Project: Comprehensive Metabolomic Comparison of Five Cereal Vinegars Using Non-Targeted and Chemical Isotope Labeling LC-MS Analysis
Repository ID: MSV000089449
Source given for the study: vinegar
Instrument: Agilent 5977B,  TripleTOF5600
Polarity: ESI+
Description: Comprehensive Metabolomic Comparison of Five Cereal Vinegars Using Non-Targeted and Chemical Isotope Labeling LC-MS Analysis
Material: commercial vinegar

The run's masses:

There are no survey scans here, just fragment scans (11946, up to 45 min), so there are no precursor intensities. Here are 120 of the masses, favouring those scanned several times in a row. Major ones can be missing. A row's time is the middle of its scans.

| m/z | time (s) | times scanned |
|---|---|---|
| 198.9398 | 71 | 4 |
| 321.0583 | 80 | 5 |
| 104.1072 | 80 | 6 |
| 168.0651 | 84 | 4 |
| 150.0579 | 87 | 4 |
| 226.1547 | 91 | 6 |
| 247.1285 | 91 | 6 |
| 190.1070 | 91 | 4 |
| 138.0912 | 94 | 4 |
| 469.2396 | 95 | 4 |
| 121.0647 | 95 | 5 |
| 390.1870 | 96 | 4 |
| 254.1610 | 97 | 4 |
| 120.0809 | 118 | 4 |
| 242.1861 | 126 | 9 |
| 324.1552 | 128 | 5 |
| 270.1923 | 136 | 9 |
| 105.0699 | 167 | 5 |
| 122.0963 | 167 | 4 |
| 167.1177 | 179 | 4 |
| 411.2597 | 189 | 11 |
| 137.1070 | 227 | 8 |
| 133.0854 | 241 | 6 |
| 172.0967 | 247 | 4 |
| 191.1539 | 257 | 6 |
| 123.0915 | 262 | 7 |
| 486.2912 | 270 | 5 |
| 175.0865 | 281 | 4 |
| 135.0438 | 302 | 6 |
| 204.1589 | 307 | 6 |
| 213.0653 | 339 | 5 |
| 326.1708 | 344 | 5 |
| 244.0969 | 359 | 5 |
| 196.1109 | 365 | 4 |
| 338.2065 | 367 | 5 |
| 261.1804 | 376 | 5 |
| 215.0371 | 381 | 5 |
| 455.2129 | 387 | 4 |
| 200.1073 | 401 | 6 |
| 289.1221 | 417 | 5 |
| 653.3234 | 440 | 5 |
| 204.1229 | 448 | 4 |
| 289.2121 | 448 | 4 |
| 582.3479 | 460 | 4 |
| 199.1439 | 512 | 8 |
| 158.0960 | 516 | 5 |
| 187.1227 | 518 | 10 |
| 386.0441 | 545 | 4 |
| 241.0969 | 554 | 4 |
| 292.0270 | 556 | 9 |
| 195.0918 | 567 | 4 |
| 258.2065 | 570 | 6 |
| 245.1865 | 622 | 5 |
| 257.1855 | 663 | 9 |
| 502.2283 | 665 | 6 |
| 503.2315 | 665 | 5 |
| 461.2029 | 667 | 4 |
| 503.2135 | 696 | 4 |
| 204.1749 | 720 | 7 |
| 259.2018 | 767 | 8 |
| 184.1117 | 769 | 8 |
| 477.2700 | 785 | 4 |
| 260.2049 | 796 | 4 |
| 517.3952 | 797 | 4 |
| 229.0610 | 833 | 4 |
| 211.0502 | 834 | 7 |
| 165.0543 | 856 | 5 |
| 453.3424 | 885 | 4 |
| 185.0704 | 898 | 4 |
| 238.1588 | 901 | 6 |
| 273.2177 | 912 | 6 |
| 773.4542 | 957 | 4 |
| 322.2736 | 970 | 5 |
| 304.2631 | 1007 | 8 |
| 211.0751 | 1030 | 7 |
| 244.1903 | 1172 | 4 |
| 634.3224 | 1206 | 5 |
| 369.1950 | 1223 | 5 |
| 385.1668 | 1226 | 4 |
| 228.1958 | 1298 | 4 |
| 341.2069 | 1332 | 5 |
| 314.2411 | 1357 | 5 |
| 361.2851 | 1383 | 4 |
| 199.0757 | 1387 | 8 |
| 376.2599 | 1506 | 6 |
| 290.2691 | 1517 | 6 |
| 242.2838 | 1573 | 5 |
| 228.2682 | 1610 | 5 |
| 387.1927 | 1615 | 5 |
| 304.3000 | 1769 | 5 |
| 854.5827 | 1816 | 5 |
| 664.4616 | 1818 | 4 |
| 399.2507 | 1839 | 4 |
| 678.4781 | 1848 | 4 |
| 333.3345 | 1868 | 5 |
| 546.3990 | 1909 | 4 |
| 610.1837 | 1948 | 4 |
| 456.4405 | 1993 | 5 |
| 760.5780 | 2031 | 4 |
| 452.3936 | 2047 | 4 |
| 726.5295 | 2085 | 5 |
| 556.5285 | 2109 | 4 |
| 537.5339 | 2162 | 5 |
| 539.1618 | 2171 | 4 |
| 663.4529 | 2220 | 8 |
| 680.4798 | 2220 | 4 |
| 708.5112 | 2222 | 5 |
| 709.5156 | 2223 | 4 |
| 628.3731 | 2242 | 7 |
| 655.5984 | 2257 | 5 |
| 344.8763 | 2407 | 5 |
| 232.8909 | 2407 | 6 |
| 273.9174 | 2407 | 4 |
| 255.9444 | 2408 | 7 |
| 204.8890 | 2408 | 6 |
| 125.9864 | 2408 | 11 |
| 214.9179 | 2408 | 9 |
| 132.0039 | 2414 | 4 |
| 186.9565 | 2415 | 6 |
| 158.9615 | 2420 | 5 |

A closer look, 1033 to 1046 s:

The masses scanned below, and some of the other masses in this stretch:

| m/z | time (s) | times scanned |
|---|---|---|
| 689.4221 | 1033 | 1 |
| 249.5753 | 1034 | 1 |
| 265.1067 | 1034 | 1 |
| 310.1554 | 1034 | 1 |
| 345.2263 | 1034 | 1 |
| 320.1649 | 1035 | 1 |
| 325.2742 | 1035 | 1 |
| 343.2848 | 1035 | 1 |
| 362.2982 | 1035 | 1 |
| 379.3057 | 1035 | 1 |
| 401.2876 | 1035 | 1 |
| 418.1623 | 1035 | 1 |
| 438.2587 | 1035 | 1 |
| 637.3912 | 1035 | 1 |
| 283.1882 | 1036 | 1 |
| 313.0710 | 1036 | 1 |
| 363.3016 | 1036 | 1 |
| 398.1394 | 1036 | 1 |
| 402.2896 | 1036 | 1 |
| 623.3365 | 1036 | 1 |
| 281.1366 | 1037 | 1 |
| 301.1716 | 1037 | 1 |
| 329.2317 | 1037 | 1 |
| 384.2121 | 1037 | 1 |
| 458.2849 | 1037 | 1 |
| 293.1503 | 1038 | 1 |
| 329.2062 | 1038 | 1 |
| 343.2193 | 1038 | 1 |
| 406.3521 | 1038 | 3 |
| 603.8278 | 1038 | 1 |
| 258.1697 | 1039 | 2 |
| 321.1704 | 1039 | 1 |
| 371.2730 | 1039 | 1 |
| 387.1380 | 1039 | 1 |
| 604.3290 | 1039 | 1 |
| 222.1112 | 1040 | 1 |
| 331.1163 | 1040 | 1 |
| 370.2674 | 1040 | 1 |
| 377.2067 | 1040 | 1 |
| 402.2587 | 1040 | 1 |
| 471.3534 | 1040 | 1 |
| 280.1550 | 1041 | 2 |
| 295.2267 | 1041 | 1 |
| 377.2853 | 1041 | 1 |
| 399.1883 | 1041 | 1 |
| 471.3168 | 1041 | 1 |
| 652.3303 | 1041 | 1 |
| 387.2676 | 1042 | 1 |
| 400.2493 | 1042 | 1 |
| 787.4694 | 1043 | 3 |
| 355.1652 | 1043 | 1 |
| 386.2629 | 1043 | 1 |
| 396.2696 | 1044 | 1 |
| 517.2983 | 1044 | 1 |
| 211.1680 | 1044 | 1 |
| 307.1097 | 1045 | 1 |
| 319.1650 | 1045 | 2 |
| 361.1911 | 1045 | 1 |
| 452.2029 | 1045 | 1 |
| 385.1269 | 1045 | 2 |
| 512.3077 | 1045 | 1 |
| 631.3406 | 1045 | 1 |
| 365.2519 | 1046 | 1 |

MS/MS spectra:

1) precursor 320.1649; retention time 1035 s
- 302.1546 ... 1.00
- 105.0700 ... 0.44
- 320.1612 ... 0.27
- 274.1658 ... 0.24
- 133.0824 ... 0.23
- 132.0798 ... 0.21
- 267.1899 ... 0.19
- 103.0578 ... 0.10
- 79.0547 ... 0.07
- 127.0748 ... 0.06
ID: Precursor loses H2O to 302.1546. Fragments with one fitting formula: 105.0700 C8H9+, 79.0547 C6H7+. Ranked ion formulas (unconfirmed): C16H27NNaO2S+ 0.09. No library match.

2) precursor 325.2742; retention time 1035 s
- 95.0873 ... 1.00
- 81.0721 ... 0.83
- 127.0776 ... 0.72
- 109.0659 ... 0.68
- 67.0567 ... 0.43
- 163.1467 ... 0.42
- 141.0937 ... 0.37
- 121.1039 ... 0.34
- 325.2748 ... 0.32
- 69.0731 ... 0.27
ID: Tentative composition C20H37O3+. Some main peaks are unassigned, so the spectrum may be mixed.

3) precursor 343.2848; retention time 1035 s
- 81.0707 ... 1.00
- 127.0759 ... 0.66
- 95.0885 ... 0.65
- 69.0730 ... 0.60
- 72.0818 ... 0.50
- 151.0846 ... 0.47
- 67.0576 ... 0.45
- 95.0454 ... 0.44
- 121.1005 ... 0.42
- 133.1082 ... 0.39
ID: Tentative composition C20H39O4+. Some main peaks are unassigned, so the spectrum may be mixed.

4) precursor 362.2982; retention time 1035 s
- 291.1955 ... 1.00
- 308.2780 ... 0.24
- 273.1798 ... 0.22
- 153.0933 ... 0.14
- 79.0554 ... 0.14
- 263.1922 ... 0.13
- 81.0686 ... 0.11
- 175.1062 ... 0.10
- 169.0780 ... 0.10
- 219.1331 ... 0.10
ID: Fragments with one fitting formula: 79.0554 C6H7+. Formula: undetermined. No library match.

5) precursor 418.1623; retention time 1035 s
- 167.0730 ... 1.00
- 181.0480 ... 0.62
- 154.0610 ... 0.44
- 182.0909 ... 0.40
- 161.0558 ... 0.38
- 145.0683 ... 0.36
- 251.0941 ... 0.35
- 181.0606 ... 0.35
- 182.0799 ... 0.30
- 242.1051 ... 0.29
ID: Fragments with one fitting formula: 154.0610 C6H8N3O2+. Formula: undetermined. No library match.

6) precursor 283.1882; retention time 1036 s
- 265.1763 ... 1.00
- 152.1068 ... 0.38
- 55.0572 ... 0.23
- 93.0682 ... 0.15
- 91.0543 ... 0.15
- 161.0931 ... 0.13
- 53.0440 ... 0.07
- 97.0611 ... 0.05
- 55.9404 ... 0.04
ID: Formula: undetermined. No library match.

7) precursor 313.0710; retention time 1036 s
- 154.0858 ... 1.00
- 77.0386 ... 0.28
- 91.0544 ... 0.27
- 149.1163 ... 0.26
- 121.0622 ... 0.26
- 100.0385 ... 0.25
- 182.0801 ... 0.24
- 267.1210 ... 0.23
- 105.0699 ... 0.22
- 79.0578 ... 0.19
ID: Fragments with one fitting formula: 105.0699 C8H9+, 91.0544 C7H7+, 77.0386 C6H5+. Commonly read as 91.0544 (benzyl or tropylium), though other structures fit. Formula: undetermined. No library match.

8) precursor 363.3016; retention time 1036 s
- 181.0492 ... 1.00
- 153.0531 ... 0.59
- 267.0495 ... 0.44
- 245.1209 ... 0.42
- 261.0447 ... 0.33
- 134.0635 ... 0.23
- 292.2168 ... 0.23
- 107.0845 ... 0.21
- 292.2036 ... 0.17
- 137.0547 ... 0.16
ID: Formula: undetermined. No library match.

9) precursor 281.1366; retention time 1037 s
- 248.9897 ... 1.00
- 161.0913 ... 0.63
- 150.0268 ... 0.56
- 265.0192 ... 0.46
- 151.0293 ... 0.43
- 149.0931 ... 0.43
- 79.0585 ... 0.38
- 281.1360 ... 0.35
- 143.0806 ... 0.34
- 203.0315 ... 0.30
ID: Fragments with one fitting formula: 161.0913 C6H13N2O3+. Formula: undetermined. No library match.

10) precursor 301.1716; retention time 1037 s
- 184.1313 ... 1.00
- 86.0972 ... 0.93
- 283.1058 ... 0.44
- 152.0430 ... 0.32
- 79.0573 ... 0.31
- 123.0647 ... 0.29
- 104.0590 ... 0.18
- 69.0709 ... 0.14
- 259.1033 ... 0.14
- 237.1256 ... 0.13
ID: Fragments with one fitting formula: 86.0972 C5H12N+, 69.0709 C5H9+. Commonly read as 86.0972 (leucine or isoleucine immonium), though other structures fit. Formula: undetermined. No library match.

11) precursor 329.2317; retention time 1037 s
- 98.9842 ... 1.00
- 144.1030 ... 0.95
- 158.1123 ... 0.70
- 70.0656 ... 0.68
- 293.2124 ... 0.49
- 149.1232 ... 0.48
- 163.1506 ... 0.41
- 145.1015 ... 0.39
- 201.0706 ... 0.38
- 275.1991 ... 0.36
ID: Precursor loses 2 H2O to 293.2124. Fragments with one fitting formula: 145.1015 C11H13+, 70.0656 C4H8N+. Commonly read as 70.0656 (proline immonium), though other structures fit. Formula: undetermined. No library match.

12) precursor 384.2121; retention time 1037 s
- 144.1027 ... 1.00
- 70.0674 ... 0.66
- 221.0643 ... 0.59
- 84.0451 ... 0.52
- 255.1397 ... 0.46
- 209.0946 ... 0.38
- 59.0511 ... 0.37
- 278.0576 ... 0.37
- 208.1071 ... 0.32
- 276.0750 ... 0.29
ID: Fragments with one fitting formula: 84.0451 C4H6NO+. Commonly read as 84.0451 (glutamate or glutamine fragment), though other structures fit. Formula: undetermined. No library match.

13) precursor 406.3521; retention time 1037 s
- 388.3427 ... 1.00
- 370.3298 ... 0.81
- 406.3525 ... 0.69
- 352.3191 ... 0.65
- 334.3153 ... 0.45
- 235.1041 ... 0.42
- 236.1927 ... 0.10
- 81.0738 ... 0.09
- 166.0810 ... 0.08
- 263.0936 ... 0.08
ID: Ion C22H48NO5+, likely [M+H]+ of C22H47NO5; structure open.
Assigned peaks: 370.3298: C22H44NO3+ loss of 2 H2O; 388.3427: C22H46NO4+ loss of H2O; 406.3525: C22H48NO5+ (precursor)
Structure candidates for C22H47NO5 [M+H]+, most likely first: 2-amino-12,16-dimethylicosane-3,5,10,14,15-pentol, CCCCC(C)C(O)C(O)CC(C)CC(O)CCCCC(O)CC(O)C(C)N (0.38); something else (0.62)

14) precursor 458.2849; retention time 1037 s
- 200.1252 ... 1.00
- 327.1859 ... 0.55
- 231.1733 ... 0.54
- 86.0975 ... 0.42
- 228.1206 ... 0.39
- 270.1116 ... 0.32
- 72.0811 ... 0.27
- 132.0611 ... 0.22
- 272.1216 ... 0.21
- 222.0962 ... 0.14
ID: Fragments with one fitting formula: 86.0975 C5H12N+, 72.0811 C4H10N+. Commonly read as 86.0975 (leucine or isoleucine immonium), though other structures fit. Formula: undetermined. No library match.

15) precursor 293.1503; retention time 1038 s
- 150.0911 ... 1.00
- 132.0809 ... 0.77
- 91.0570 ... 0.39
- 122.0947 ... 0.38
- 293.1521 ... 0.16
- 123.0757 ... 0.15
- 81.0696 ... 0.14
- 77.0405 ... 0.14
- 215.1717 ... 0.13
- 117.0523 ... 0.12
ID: Fragments with one fitting formula: 132.0809 C9H10N+, 81.0696 C6H9+. Formula: undetermined. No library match.

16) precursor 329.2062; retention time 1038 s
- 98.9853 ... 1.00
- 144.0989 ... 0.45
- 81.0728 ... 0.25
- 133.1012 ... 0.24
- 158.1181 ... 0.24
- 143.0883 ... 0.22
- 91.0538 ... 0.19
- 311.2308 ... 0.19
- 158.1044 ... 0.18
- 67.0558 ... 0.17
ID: Fragments with one fitting formula: 133.1012 C10H13+, 91.0538 C7H7+. Commonly read as 91.0538 (benzyl or tropylium), though other structures fit. Formula: undetermined. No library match.

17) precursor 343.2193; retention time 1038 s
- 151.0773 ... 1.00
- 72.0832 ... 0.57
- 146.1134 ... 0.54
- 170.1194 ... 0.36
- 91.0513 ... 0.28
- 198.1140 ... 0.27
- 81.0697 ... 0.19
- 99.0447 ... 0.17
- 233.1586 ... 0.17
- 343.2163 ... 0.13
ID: Fragments with one fitting formula: 81.0697 C6H9+. Formula: undetermined. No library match.

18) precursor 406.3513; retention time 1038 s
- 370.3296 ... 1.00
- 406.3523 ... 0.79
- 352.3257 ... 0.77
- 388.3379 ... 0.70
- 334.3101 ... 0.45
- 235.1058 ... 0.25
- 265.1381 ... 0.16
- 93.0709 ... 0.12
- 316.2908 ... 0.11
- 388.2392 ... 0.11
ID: Tentative composition C22H48NO5+. This scan alone may not settle the call.

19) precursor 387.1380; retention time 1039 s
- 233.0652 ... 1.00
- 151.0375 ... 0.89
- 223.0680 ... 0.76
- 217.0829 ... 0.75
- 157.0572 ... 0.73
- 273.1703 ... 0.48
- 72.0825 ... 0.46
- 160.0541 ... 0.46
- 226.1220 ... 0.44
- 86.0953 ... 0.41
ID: Formula: undetermined. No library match.

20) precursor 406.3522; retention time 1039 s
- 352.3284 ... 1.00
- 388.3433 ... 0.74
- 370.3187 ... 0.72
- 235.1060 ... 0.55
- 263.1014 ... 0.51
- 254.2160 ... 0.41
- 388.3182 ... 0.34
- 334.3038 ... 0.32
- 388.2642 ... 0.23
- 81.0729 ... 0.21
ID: Precursor loses H2O to 388.3433. Formula: undetermined. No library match.

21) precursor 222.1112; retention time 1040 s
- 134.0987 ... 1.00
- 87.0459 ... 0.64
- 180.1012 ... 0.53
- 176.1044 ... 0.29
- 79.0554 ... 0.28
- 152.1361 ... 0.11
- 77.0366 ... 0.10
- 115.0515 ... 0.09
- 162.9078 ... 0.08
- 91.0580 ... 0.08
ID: Tentative composition C12H16NO3+. Some main peaks are unassigned, so the spectrum may be mixed.

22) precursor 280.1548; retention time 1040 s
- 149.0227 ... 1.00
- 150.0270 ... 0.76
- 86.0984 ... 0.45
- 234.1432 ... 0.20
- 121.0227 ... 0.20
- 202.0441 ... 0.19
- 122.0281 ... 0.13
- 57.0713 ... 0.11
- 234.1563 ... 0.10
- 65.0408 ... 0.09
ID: Tentative composition C15H22NO4+. Some main peaks are unassigned, so the spectrum may be mixed.

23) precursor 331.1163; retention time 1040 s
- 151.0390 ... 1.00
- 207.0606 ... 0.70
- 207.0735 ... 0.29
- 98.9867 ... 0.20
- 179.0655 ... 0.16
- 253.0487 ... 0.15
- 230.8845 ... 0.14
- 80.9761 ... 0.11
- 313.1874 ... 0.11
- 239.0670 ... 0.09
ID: Tentative composition C18H19O6+.

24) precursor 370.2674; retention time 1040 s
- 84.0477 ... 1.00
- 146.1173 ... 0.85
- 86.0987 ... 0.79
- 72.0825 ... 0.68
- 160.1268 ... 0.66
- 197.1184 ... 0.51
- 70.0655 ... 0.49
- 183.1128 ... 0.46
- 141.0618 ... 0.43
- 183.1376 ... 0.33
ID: Tentative composition C19H36N3O4+. This scan alone may not settle the call.

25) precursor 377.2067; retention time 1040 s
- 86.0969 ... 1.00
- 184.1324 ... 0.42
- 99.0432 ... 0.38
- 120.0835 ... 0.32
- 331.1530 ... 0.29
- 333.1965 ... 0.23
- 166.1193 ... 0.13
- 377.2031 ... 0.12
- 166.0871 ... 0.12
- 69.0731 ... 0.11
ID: Ion C20H29N2O5+, likely [M+H]+ of C20H28N2O5; structure open. Likely class: Carboxylic acids and derivatives.
Assigned peaks: 86.0969: C5H12N+; 99.0432: C5H7O2+; 166.0871: C9H12NO2+; 184.1324: C10H18NO2+; 331.1530: C19H23O5+ loss of CH6N2; 333.1965: C19H27NO4+•
Structure candidates for C20H28N2O5 [M+H]+, most likely first: CC(=O)CCC(=O)NC(CC(C)C)C(=O)NC(Cc1ccccc1)C(=O)O (0.18); something else (0.82)

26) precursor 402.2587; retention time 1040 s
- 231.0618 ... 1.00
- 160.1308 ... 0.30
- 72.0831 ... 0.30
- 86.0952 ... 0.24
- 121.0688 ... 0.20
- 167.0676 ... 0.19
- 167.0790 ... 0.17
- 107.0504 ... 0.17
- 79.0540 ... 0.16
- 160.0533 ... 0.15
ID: Fragments with one fitting formula: 107.0504 C7H7O+, 79.0540 C6H7+. Formula: undetermined. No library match.

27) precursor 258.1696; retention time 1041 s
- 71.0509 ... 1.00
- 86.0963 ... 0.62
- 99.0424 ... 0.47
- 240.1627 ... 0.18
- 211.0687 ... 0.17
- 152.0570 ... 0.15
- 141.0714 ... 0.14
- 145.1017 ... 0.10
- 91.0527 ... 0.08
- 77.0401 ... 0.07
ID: The ion is C13H24NO4+. This scan alone may not settle the call. Some main peaks are unassigned, so the spectrum may be mixed.

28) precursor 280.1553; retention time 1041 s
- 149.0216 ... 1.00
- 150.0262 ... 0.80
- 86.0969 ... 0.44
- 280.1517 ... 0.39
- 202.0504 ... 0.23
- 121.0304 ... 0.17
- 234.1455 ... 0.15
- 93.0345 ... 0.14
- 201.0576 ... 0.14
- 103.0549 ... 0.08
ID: Tentative composition C15H22NO4+. Some main peaks are unassigned, so the spectrum may be mixed.

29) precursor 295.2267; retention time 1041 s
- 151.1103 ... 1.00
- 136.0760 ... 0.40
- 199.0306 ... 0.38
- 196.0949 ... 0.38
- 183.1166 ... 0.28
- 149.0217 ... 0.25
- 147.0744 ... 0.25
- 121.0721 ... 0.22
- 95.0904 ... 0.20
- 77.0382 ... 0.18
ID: Tentative composition C18H31O3+. The call may need more than this one scan.

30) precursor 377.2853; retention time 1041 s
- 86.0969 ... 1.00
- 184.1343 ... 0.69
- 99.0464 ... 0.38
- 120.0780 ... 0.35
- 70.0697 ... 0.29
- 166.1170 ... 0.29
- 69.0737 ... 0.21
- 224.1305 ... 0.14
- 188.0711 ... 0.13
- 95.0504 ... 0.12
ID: Fragments with one fitting formula: 95.0504 C6H7O+, 86.0969 C5H12N+. Commonly read as 86.0969 (leucine or isoleucine immonium), though other structures fit. Formula: undetermined. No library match.

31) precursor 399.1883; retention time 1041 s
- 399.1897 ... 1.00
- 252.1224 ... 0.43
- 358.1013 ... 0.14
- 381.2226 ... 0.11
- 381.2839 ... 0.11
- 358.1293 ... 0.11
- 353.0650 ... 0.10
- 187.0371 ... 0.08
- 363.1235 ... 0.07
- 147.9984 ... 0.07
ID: Elutes with scan 25, and the two masses fit one molecule, C20H28N2O5, as [M+H]+ there and [M+Na]+ here. That would make the ion C20H28N2NaO5+.

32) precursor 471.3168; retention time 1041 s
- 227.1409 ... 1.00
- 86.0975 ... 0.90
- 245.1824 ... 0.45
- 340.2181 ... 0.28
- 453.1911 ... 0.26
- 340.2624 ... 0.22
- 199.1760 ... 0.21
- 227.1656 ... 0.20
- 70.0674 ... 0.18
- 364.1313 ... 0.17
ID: Ion C23H43N4O6+, likely [M+H]+ of C23H42N4O6; structure open.
Assigned peaks: 86.0975: C5H12N+; 227.1409: C11H19N2O3+; 227.1656: C13H23O3+
Structure candidates for C23H42N4O6 [M+H]+, most likely first: CCC(C)C(NC(=O)C(NC(=O)C1CC(O)CN1C(=O)C(N)CC(C)C)C(C)CC)C(=O)O (in silico) (0.14); something else (0.86)

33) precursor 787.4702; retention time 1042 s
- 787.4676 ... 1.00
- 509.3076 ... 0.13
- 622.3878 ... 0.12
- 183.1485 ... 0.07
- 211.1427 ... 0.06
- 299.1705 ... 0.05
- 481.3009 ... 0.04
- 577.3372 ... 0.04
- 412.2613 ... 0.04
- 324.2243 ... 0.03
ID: Ion C39H63N8O9+, likely [M+H]+ of C39H62N8O9; structure open.
Assigned peaks: 324.2243: C12H30N5O5+; 412.2613: C24H34N3O3+; 787.4676: C39H63N8O9+ (precursor)

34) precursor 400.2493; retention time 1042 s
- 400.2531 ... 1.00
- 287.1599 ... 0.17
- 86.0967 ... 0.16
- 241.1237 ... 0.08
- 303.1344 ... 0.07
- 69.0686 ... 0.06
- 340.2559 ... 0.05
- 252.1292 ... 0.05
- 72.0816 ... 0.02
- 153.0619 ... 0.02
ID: Fragments with one fitting formula: 86.0967 C5H12N+, 72.0816 C4H10N+. Commonly read as 86.0967 (leucine or isoleucine immonium), though other structures fit. Formula: undetermined. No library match.

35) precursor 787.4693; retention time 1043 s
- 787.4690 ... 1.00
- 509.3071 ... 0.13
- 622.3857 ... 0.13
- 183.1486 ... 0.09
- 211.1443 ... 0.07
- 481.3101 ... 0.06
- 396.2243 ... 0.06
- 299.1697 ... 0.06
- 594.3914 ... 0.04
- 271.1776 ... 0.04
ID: Ion C39H63N8O9+, likely [M+H]+ of C39H62N8O9; structure open.
Assigned peaks: 211.1443: C11H19N2O2+; 271.1776: C12H23N4O3+; 787.4690: C39H63N8O9+ (precursor)

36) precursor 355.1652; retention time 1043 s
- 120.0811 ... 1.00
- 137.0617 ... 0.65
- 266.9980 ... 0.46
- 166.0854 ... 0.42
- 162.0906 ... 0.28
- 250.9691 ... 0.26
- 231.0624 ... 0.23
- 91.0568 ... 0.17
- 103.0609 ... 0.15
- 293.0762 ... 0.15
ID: Ion C20H23N2O4+, likely [M+H]+ of C20H22N2O4; structure open.

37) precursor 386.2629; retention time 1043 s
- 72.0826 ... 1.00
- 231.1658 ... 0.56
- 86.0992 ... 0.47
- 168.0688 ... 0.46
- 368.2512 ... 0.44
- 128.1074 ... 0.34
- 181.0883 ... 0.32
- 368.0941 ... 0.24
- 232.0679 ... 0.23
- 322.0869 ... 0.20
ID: Tentative composition C19H36N3O5+. Another ion of the same compound would help confirm this. Some main peaks are unassigned, so the spectrum may be mixed.

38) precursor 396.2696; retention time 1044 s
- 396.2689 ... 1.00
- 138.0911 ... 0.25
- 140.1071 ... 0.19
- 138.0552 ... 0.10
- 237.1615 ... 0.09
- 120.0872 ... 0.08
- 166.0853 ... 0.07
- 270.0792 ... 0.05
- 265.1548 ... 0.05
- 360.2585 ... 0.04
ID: Formula: undetermined. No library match.

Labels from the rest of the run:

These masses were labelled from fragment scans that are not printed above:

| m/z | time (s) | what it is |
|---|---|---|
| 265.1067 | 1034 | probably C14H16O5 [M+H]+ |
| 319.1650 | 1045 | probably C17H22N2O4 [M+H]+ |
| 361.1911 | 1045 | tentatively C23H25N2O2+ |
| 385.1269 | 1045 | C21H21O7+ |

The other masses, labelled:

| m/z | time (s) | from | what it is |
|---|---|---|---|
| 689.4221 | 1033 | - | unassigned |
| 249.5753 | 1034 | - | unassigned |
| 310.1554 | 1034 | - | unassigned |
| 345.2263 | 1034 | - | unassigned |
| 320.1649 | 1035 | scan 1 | unassigned |
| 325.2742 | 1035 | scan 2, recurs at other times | tentatively C20H37O3+ (the spectrum may be mixed) (perhaps background, or a peak's tail) |
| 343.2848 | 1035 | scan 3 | tentatively C20H39O4+ (the spectrum may be mixed) |
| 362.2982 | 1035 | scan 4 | unassigned |
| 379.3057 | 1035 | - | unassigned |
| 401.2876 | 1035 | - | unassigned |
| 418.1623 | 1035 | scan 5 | unassigned |
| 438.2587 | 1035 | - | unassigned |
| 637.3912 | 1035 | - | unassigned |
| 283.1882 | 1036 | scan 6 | unassigned |
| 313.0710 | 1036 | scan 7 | unassigned |
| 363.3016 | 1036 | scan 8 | unassigned |
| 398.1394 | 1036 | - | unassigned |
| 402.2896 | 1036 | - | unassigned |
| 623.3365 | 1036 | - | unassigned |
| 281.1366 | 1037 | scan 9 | unassigned |
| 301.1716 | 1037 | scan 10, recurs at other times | unassigned (perhaps background, or a peak's tail) |
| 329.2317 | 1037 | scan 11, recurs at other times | unassigned (perhaps background, or a peak's tail) |
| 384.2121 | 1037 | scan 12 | unassigned |
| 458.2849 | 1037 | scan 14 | unassigned |
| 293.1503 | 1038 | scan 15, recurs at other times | unassigned (perhaps background, or a peak's tail) |
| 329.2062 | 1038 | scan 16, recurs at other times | unassigned (perhaps background, or a peak's tail) |
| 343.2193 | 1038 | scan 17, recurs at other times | unassigned (perhaps background, or a peak's tail) |
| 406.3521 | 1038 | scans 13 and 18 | probably C22H47NO5 [M+H]+ |
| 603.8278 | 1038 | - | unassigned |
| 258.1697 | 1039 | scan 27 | probably C13H24NO4+ (the spectrum may be mixed) |
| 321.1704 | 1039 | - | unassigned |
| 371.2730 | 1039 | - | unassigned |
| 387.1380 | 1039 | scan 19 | unassigned |
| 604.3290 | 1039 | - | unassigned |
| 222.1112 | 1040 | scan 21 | tentatively C12H16NO3+ (the spectrum may be mixed) |
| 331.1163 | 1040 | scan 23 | tentatively C18H19O6+ |
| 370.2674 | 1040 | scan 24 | tentatively C19H36N3O4+ |
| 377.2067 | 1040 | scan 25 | probably C20H28N2O5 [M+H]+ |
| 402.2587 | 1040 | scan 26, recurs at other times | unassigned (perhaps background, or a peak's tail) |
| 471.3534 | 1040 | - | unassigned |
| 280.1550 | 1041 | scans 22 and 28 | tentatively C15H22NO4+ (the spectrum may be mixed) |
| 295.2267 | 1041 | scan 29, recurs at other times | tentatively C18H31O3+ (perhaps background, or a peak's tail) |
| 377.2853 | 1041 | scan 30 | unassigned |
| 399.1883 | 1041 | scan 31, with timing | probably [M+Na]+ of the molecule that gives 377.2067 (C20H28N2O5) |
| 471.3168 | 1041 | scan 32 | probably C23H42N4O6 [M+H]+ |
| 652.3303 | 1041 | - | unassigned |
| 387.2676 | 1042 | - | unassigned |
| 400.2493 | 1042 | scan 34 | unassigned |
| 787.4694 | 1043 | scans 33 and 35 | probably C39H62N8O9 [M+H]+ |
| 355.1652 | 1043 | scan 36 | probably C20H22N2O4 [M+H]+ |
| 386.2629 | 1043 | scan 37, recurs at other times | tentatively C19H36N3O5+ (the spectrum may be mixed) (perhaps background, or a peak's tail) |
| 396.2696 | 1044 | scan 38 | unassigned |
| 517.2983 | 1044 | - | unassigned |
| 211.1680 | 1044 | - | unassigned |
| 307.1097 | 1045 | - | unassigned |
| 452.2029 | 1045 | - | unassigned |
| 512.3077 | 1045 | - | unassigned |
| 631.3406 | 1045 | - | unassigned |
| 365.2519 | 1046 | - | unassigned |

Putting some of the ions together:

- At 1040 s, 2 masses probably come from one molecule, C20H28N2O5: 377.2067 [M+H]+ and 399.1883 [M+Na]+.